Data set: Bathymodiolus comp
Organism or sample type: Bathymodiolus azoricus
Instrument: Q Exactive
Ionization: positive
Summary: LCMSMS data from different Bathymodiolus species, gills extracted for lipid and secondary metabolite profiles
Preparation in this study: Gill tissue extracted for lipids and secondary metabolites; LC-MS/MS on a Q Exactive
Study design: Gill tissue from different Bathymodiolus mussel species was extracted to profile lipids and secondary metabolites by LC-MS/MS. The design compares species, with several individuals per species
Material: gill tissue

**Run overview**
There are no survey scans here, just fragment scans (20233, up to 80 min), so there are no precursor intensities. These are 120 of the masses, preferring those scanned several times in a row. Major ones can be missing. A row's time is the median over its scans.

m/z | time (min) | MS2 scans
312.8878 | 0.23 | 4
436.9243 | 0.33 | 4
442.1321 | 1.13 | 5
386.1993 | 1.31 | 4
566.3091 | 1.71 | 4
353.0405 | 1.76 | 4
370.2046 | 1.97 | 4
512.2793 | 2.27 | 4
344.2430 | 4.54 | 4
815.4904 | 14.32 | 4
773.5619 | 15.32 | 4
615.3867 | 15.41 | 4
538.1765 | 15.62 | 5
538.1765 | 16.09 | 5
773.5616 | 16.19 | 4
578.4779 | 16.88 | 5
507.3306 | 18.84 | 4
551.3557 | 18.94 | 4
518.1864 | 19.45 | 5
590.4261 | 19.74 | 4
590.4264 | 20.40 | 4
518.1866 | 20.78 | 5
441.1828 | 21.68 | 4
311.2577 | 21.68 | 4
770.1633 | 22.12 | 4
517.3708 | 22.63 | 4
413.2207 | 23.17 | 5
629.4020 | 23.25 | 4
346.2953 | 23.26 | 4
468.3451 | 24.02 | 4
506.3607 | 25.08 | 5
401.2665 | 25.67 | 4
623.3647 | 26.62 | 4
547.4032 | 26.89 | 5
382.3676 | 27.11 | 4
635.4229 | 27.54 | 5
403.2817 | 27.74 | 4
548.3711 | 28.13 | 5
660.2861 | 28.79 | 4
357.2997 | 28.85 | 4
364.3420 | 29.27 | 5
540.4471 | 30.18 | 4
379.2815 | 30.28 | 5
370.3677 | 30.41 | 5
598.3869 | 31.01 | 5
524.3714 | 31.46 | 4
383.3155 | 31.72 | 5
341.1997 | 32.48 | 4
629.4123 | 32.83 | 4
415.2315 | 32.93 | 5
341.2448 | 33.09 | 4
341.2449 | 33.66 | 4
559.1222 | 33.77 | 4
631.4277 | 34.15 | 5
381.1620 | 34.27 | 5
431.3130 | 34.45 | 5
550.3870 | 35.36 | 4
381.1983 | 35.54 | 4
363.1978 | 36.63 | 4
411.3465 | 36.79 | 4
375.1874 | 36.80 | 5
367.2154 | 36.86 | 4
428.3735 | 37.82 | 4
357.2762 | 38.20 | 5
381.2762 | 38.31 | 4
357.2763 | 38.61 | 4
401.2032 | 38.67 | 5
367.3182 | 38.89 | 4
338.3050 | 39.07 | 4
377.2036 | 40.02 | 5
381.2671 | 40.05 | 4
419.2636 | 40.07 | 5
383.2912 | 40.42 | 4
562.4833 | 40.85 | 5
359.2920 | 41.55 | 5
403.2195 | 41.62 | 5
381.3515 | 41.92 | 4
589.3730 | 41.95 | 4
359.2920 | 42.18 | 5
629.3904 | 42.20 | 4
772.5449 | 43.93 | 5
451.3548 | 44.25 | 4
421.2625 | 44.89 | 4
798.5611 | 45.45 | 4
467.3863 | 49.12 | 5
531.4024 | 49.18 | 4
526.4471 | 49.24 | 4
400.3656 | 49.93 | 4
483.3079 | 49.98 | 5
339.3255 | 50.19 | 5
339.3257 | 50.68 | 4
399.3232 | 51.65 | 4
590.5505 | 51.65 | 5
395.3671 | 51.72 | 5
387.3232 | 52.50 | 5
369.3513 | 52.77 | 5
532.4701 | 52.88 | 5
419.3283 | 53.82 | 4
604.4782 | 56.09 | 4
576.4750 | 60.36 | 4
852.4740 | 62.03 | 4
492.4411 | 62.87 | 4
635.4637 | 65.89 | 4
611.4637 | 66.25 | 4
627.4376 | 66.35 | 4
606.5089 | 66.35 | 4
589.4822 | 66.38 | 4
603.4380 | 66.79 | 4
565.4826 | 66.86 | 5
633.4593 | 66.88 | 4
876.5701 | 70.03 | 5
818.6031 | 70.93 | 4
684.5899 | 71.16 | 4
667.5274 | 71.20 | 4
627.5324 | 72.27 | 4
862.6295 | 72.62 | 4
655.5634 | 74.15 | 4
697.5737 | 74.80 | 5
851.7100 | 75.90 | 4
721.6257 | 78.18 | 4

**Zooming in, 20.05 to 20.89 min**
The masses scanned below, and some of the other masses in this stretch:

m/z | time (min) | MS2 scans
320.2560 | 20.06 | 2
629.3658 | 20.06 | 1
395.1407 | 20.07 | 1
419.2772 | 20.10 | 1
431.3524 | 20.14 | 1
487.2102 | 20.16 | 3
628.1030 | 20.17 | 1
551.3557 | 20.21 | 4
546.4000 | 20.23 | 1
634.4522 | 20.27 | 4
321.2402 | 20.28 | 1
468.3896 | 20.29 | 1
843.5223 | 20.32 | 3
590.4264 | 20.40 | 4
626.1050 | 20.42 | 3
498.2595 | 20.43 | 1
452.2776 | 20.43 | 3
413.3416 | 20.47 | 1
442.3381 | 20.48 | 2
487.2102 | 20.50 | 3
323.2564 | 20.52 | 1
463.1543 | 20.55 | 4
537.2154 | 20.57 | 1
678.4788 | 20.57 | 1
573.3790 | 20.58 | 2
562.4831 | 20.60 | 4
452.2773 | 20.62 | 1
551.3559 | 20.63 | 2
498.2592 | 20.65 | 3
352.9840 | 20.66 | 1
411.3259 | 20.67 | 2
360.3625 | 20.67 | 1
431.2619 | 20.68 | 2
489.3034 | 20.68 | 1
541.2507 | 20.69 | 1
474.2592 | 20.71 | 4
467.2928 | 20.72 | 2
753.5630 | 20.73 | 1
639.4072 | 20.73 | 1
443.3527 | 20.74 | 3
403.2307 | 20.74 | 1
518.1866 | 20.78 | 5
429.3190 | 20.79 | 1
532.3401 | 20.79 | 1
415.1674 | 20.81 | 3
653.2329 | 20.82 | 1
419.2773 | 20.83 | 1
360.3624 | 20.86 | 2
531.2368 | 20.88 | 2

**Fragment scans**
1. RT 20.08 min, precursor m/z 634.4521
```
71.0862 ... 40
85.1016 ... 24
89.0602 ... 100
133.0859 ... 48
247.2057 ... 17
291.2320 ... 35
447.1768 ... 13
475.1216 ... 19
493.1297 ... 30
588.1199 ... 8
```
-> Level 3: C33H60O10 | [M+NH4]+ | Nonoxynol-9 or isomer | CCCCCCCCCc1ccc(OCCOCCOCCOCCOCCOCCOCCOCCOCCO)cc1. Belongs to Benzenoids > Phenol ethers.
Assigned peaks:
- 291.2320 = C19H31O2+
- 247.2057 = C17H27O+
- 133.0859 = C6H13O3+
- 89.0602 = C4H9O2+
- 85.1016 = C6H13+
- 71.0862 = C5H11+

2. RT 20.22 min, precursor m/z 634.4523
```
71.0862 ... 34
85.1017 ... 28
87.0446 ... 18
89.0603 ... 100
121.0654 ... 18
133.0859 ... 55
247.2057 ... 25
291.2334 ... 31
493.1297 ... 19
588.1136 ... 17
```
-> Ion formula C33H64NO10+; adduct and structure open. Estimated probability 1.00.
Assigned peaks:
- 291.2334 = C19H31O2+
- 247.2057 = C17H27O+
- 133.0859 = C6H13O3+
- 121.0654 = C8H9O+
- 89.0603 = C4H9O2+
- 87.0446 = C4H7O2+
- 85.1017 = C6H13+
- 71.0862 = C5H11+

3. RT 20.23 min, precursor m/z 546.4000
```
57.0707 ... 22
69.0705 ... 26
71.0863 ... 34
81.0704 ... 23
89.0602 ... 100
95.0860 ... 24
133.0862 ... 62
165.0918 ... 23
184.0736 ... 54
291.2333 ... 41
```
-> Low-mass fragments fit 165.0918 C10H13O2+, 133.0862 C6H13O3+, 95.0860 C7H11+, 89.0602 C4H9O2+, 81.0704 C6H9+, 71.0863 C5H11+, 69.0705 C5H9+.

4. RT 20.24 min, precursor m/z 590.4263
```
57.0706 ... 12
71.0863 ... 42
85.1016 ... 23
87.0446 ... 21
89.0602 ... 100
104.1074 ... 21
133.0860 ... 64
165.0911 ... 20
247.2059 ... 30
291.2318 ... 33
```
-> Ion formula C31H60NO9+; adduct and structure open. Estimated probability 1.00.
Assigned peaks:
- 291.2318 = C19H31O2+
- 247.2059 = C17H27O+
- 165.0911 = C10H13O2+
- 87.0446 = C4H7O2+
- 85.1016 = C6H13+
- 71.0863 = C5H11+
- 57.0706 = C4H9+

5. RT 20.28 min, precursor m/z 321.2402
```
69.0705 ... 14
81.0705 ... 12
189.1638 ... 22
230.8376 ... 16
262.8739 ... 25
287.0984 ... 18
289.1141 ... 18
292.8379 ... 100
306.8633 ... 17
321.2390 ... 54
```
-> Low-mass fragments fit 81.0705 C6H9+, 69.0705 C5H9+.

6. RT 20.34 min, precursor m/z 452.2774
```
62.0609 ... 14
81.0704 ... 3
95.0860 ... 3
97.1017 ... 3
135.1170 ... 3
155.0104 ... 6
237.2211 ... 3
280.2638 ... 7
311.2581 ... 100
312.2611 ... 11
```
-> [M+H]+ of LPE 16:1, C21H42NO7P (rule-based lipid annotation).
Assigned peaks:
- 311.2581 = C19H35O3+
- 280.2638 = C18H34NO+
- 155.0104 = C3H8O5P+
- 62.0609 = C2H8NO+

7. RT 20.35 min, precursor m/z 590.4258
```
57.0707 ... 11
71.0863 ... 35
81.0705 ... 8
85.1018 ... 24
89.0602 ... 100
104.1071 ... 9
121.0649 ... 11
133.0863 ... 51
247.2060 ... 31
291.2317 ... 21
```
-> Ion formula C31H60NO9+; adduct and structure open. Estimated probability 1.00. Likely class: Phenol ethers.
Assigned peaks:
- 291.2317 = C19H31O2+
- 247.2060 = C17H27O+
- 121.0649 = C8H9O+
- 85.1018 = C6H13+
- 81.0705 = C6H9+
- 71.0863 = C5H11+
- 57.0707 = C4H9+

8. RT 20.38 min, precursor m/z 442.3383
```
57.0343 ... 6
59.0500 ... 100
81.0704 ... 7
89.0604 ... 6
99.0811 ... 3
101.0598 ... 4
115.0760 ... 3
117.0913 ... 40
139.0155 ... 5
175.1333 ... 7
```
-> [M+NH4]+ of C21H44O8: PPG (7), CC(O)COC(C)COC(C)COC(C)COC(C)COC(C)COC(C)CO, or an isomer much like it. Estimated probability 0.92.
Assigned peaks:
- 175.1333 = C9H19O3+
- 117.0913 = C6H13O2+
- 89.0604 = C4H9O2+
- 81.0704 = C6H9+
- 59.0500 = C3H7O+
- 57.0343 = C3H5O+
Possible structures for C21H44O8 [M+NH4]+ (probability):
- PPG (7), CC(O)COC(C)COC(C)COC(C)COC(C)COC(C)COC(C)CO, p=0.34
- CC(O)COCC(C)OCC(C)OCC(C)OCC(C)OCC(C)OCC(C)O, p=0.06
- other, p=0.60

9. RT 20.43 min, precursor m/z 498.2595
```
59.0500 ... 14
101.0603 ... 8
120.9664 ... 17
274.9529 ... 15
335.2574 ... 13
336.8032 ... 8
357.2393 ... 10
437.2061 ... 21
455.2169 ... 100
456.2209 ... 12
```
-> Lipid LPE 18:3 (C23H42NO7P, [M+Na]+); chains and positions are not fixed. Estimated probability 0.91.
Assigned peaks:
- 455.2169 = C21H37NaO7P+ (loss of C2H5N)
- 437.2061 = C21H35NaO6P+ (loss of C2H7NO)
- 335.2574 = C19H36NaO3+
- 101.0603 = C5H9O2+
- 59.0500 = C3H7O+

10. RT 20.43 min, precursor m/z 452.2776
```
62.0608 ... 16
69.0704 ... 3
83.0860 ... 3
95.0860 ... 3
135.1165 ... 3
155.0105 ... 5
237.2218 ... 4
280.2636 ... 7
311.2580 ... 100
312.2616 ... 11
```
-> Fragments are those of a lysophosphatidylethanolamine. Mass fits LPE 16:1, C21H42NO7P, as [M+H]+.
Assigned peaks:
- 311.2580 = C19H35O3+
- 280.2636 = C18H34NO+
- 155.0105 = C3H8O5P+
- 62.0608 = C2H8NO+

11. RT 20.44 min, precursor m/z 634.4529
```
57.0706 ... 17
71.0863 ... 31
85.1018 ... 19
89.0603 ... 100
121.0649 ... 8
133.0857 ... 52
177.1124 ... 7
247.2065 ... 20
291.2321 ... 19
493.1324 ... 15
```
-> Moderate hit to Nonoxynol-9, CCCCCCCCCc1ccc(OCCOCCOCCOCCOCCOCCOCCOCCOCCO)cc1; C33H60O10 as [M+NH4]+. The formula is firmer than the structure.
Assigned peaks:
- 291.2321 = C19H31O2+
- 247.2065 = C17H27O+
- 177.1124 = C8H17O4+
- 133.0857 = C6H13O3+
- 121.0649 = C8H9O+
- 89.0603 = C4H9O2+
- 85.1018 = C6H13+
- 71.0863 = C5H11+
- 57.0706 = C4H9+

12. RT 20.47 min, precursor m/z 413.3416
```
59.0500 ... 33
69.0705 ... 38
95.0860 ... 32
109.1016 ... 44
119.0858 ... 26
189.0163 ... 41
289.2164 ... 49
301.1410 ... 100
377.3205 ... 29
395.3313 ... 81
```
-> Neutral losses: H2O to 395.3313. Low-mass fragments fit 119.0858 C9H11+, 109.1016 C8H13+, 95.0860 C7H11+, 69.0705 C5H9+.

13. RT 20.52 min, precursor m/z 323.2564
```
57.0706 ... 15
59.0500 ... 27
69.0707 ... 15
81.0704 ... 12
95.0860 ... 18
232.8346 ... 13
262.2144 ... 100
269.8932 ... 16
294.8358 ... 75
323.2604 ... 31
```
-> Low-mass fragments fit 95.0860 C7H11+, 81.0704 C6H9+, 57.0706 C4H9+.

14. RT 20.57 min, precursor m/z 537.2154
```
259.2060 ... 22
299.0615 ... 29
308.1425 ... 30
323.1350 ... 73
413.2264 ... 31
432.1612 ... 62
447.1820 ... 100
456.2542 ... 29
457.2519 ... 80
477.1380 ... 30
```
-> Neutral losses: HPO3 to 457.2519.

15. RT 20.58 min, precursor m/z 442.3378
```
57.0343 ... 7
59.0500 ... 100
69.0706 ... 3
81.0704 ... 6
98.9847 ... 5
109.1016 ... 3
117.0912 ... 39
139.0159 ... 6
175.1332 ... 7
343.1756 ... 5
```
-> [M+NH4]+ of C21H44O8: PPG (7), CC(O)COC(C)COC(C)COC(C)COC(C)COC(C)COC(C)CO, or an isomer much like it. Estimated probability 0.92. Likely class: Organooxygen compounds.
Assigned peaks:
- 175.1332 = C9H19O3+
- 117.0912 = C6H13O2+
- 81.0704 = C6H9+
- 59.0500 = C3H7O+
- 57.0343 = C3H5O+
Possible structures for C21H44O8 [M+NH4]+ (probability):
- PPG (7), CC(O)COC(C)COC(C)COC(C)COC(C)COC(C)COC(C)CO, p=0.33
- CC(O)COCC(C)OCC(C)OCC(C)OCC(C)OCC(C)OCC(C)O, p=0.06
- other, p=0.61

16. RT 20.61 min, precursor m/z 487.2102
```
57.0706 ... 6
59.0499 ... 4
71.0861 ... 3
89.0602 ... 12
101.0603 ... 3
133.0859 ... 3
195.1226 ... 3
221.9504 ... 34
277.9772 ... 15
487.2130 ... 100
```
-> Low-mass fragments fit 101.0603 C5H9O2+, 89.0602 C4H9O2+, 71.0861 C5H11+, 59.0499 C3H7O+, 57.0706 C4H9+.

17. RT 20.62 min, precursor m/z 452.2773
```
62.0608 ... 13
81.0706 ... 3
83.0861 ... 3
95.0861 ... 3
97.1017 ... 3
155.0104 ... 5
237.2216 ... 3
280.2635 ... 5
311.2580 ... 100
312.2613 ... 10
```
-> lysophosphatidylethanolamine; LPE 16:1; C21H42NO7P; [M+H]+.
Assigned peaks:
- 311.2580 = C19H35O3+
- 280.2635 = C18H34NO+
- 155.0104 = C3H8O5P+
- 62.0608 = C2H8NO+

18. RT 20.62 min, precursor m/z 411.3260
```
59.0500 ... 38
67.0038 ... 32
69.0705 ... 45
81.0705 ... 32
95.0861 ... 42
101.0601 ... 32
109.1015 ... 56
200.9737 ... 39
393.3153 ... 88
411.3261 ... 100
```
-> Ion formula C28H43O2+; adduct and structure open. Estimated probability 0.95. Likely class: Steroids and steroid derivatives.
Assigned peaks:
- 411.3261 = C28H43O2+ precursor
- 393.3153 = C28H41O+ (loss of H2O)
- 109.1015 = C8H13+
- 101.0601 = C5H9O2+
- 95.0861 = C7H11+
- 81.0705 = C6H9+
- 69.0705 = C5H9+
- 59.0500 = C3H7O+

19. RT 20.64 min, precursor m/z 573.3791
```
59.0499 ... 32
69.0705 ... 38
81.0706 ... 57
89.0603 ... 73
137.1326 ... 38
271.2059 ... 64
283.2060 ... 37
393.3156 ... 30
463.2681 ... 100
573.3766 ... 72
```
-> Neutral losses: C6H12O6 to 393.3156. Low-mass fragments fit 137.1326 C10H17+, 89.0603 C4H9O2+, 81.0706 C6H9+, 69.0705 C5H9+.

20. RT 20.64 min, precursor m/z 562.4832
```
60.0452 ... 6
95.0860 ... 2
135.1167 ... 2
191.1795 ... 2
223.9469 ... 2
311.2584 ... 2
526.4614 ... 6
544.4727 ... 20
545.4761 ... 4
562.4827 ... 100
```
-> [M+H]+ of C35H63NO4; a weak lead is 35-aminobacteriohopane-31,32,33,34-tetrol, CC(CC(O)C(O)C(O)C(O)CN)C1CCC2(C)C1CCC1(C)C2CCC2C3(C)CCCC(C)(C)C3CCC21C or something close to it. Estimated probability 0.51.
Assigned peaks:
- 562.4827 = C35H64NO4+ precursor
- 544.4727 = C35H62NO3+ (loss of H2O)
- 526.4614 = C35H60NO2+ (loss of 2 H2O)
- 311.2584 = C19H35O3+
- 191.1795 = C14H23+
- 135.1167 = C10H15+
- 95.0860 = C7H11+
- 60.0452 = C2H6NO+
Possible structures for C35H63NO4 [M+H]+ (probability):
- 35-aminobacteriohopane-31,32,33,34-tetrol, CC(CC(O)C(O)C(O)C(O)CN)C1CCC2(C)C1CCC1(C)C2CCC2C3(C)CCCC(C)(C)C3CCC21C, p=0.37
- CC1(C)CCCC2(C)C1CCC1(C)C2CCC2C3(C)CCC(C(CO)CCC(O)C(O)C(O)CN)C3CCC21C (in silico), p=0.03
- other, p=0.60

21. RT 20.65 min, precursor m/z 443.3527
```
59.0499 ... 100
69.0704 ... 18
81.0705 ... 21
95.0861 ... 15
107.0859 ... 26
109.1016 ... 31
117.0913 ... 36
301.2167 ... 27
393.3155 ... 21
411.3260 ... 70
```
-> Ion C29H47O3+, likely [M+H]+ of C29H46O3; structure open. Estimated probability 0.82.
Assigned peaks:
- 411.3260 = C28H43O2+ (loss of CH4O)
- 393.3155 = C28H41O+
- 301.2167 = C20H29O2+
- 117.0913 = C6H13O2+
- 109.1016 = C8H13+
- 107.0859 = C8H11+
- 95.0861 = C7H11+
- 81.0705 = C6H9+
- 69.0704 = C5H9+
- 59.0499 = C3H7O+

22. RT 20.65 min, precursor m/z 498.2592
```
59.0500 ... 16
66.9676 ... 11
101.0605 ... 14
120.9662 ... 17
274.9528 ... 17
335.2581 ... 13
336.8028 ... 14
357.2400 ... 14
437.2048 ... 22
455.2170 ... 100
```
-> Lipid LPE 18:3 (C23H42NO7P, [M+Na]+); chains and positions are not fixed. Estimated probability 0.90.
Assigned peaks:
- 455.2170 = C21H37NaO7P+ (loss of C2H5N)
- 357.2400 = C21H34NaO3+
- 335.2581 = C21H35O3+
- 101.0605 = C5H9O2+
- 59.0500 = C3H7O+

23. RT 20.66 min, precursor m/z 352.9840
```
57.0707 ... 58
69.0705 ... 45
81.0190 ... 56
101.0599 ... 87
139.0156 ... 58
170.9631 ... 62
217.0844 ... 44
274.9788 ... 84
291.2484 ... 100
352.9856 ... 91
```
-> Low-mass fragments fit 101.0599 C5H9O2+, 69.0705 C5H9+.

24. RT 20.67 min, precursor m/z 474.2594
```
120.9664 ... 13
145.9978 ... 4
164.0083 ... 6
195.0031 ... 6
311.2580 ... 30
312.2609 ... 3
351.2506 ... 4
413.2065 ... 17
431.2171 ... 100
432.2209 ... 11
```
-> Tentatively the lipid LPE 16:1 (C21H42NO7P, [M+Na]+). Estimated probability 0.52.
Assigned peaks:
- 431.2171 = C19H37NaO7P+ (loss of C2H5N)
- 413.2065 = C19H35NaO6P+ (loss of C2H7NO)
- 311.2580 = C19H35O3+
- 195.0031 = C3H9NaO6P+
- 164.0083 = C2H8NNaO4P+
- 145.9978 = C2H6NNaO3P+

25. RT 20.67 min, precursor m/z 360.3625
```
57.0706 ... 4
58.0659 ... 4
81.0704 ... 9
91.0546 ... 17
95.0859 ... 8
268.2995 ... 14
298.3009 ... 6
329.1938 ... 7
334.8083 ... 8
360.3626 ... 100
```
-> [M]+ of C25H46N; a weak lead is Cetalkonium, CCCCCCCCCCCCCCCC[N+](C)(C)Cc1ccccc1 or something close to it.

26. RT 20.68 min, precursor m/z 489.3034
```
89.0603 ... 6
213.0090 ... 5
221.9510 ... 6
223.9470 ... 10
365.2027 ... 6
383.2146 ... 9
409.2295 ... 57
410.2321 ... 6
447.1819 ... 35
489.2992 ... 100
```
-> Low-mass fragments fit 89.0603 C4H9O2+.

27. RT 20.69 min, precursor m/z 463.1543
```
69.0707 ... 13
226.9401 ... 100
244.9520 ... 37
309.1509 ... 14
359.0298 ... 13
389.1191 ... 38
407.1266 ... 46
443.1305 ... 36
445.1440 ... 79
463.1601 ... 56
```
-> Low-mass fragments fit 69.0707 C5H9+.

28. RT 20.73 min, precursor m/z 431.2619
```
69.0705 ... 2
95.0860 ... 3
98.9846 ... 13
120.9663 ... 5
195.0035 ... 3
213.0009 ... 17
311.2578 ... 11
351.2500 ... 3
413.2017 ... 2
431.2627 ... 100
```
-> Ion C20H40NaO8+, likely [M+Na]+ of C20H40O8; structure open. This ion alone may not settle the call. Estimated probability 0.82.
Assigned peaks:
- 431.2627 = C20H40NaO8+ precursor
- 311.2578 = C19H35O3+
- 95.0860 = C7H11+
- 69.0705 = C5H9+

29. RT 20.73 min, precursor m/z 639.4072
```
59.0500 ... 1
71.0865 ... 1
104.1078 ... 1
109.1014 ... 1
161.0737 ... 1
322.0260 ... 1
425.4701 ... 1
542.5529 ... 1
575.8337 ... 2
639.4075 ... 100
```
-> Ion formula C33H60NaO10+; adduct and structure open. This ion alone may not settle the call.

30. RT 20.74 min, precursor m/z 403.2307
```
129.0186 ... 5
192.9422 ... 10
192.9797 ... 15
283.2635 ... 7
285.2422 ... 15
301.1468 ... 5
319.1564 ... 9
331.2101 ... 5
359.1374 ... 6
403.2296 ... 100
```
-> Low-mass fragments fit 129.0186 C5H5O4+.

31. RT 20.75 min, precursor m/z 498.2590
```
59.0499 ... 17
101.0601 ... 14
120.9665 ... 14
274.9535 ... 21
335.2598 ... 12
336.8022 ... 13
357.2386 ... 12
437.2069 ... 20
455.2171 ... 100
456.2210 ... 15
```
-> Probably LPE 18:3, C23H42NO7P, as [M+Na]+. Estimated probability 0.90.
Assigned peaks:
- 455.2171 = C21H37NaO7P+ (loss of C2H5N)
- 437.2069 = C21H35NaO6P+ (loss of C2H7NO)
- 335.2598 = C21H35O3+
- 101.0601 = C5H9O2+
- 59.0499 = C3H7O+

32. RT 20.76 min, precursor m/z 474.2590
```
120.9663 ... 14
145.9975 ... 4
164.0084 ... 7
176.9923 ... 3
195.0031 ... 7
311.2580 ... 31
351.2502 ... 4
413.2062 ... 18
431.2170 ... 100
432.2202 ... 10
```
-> Ion C21H42NNaO7P+, likely [M+Na]+ of C21H42NO7P; structure open. Estimated probability 0.95. Likely class: Glycerophospholipids.
Assigned peaks:
- 431.2170 = C19H37NaO7P+ (loss of C2H5N)
- 413.2062 = C19H35NaO6P+ (loss of C2H7NO)
- 311.2580 = C19H35O3+
- 195.0031 = C3H9NaO6P+
- 164.0084 = C2H8NNaO4P+
- 145.9975 = C2H6NNaO3P+

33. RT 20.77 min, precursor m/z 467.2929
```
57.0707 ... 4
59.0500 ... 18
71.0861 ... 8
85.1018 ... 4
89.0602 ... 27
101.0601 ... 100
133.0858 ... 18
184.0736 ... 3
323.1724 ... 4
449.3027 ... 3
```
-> Low-mass fragments fit 101.0601 C5H9O2+, 89.0602 C4H9O2+, 71.0861 C5H11+.

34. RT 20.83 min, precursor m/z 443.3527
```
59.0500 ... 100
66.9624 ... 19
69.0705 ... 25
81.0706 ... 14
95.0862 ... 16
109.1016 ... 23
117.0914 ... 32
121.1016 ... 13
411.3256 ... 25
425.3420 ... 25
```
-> Ion formula probably C29H47O3+. Estimated probability 0.63.
Assigned peaks:
- 425.3420 = C29H45O2+ (loss of H2O)
- 411.3256 = C28H43O2+ (loss of CH4O)
- 121.1016 = C9H13+
- 117.0914 = C6H13O2+
- 109.1016 = C8H13+
- 95.0862 = C7H11+
- 81.0706 = C6H9+
- 69.0705 = C5H9+
- 59.0500 = C3H7O+

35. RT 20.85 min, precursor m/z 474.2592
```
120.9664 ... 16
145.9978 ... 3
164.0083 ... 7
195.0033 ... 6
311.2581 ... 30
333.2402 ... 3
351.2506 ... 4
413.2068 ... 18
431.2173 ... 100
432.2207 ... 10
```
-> Tentatively the lipid LPE 16:1 (C21H42NO7P, [M+Na]+). Estimated probability 0.52.
Assigned peaks:
- 431.2173 = C19H37NaO7P+ (loss of C2H5N)
- 413.2068 = C19H35NaO6P+ (loss of C2H7NO)
- 311.2581 = C19H35O3+
- 195.0033 = C3H9NaO6P+
- 164.0083 = C2H8NNaO4P+

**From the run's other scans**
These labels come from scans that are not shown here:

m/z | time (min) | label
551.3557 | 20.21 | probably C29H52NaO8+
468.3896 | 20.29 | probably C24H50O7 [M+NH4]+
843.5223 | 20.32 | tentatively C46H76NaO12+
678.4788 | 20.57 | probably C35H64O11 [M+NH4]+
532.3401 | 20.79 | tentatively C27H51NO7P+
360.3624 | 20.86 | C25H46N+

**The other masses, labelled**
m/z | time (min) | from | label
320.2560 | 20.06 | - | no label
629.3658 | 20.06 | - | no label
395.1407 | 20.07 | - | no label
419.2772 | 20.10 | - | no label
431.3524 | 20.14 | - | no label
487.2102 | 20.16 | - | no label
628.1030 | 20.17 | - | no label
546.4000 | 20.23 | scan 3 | no label
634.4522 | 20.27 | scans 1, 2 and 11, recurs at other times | tentatively Nonoxynol-9 or an isomer, C33H60O10 [M+NH4]+, usually a lab contaminant (perhaps background, or a peak's tail)
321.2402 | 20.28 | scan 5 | no label
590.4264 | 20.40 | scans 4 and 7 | C31H60NO9+
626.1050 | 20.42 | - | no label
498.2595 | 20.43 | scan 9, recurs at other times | LPE 18:3, C23H42NO7P [M+Na]+ (perhaps background, or a peak's tail)
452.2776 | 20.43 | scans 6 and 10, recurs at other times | LPE 16:1, C21H42NO7P [M+H]+ (perhaps background, or a peak's tail)
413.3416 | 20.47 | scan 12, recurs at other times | no label (perhaps background, or a peak's tail)
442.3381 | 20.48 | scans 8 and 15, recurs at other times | PPG (7) or an isomer, C21H44O8 [M+NH4]+, usually a lab contaminant (perhaps background, or a peak's tail)
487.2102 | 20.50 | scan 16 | no label
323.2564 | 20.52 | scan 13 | no label
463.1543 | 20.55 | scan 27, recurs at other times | no label (perhaps background, or a peak's tail)
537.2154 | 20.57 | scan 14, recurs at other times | no label (perhaps background, or a peak's tail)
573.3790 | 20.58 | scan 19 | no label
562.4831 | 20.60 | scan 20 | tentatively 35-aminobacteriohopane-31,32,33,34-tetrol or an isomer, C35H63NO4 [M+H]+
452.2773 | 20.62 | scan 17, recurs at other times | LPE 16:1, C21H42NO7P [M+H]+ (perhaps background, or a peak's tail)
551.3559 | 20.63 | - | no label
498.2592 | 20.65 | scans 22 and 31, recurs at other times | LPE 18:3, C23H42NO7P [M+Na]+ (perhaps background, or a peak's tail)
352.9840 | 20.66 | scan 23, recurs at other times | no label (perhaps background, or a peak's tail)
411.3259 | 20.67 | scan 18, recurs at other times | C28H43O2+ (perhaps background, or a peak's tail)
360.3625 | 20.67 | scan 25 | tentatively Cetalkonium or an isomer, C25H46N [M]+, usually a lab contaminant
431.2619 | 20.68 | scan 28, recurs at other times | probably C20H40O8 [M+Na]+ (perhaps background, or a peak's tail)
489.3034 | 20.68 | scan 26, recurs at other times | no label (perhaps background, or a peak's tail)
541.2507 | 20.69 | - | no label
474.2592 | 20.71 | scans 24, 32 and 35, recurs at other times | tentatively LPE 16:1, C21H42NO7P [M+Na]+ (perhaps background, or a peak's tail)
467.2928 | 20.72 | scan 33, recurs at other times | no label (perhaps background, or a peak's tail)
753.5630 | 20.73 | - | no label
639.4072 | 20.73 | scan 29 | probably C33H60NaO10+
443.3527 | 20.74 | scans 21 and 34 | probably C29H46O3 [M+H]+
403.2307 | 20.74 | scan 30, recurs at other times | no label (perhaps background, or a peak's tail)
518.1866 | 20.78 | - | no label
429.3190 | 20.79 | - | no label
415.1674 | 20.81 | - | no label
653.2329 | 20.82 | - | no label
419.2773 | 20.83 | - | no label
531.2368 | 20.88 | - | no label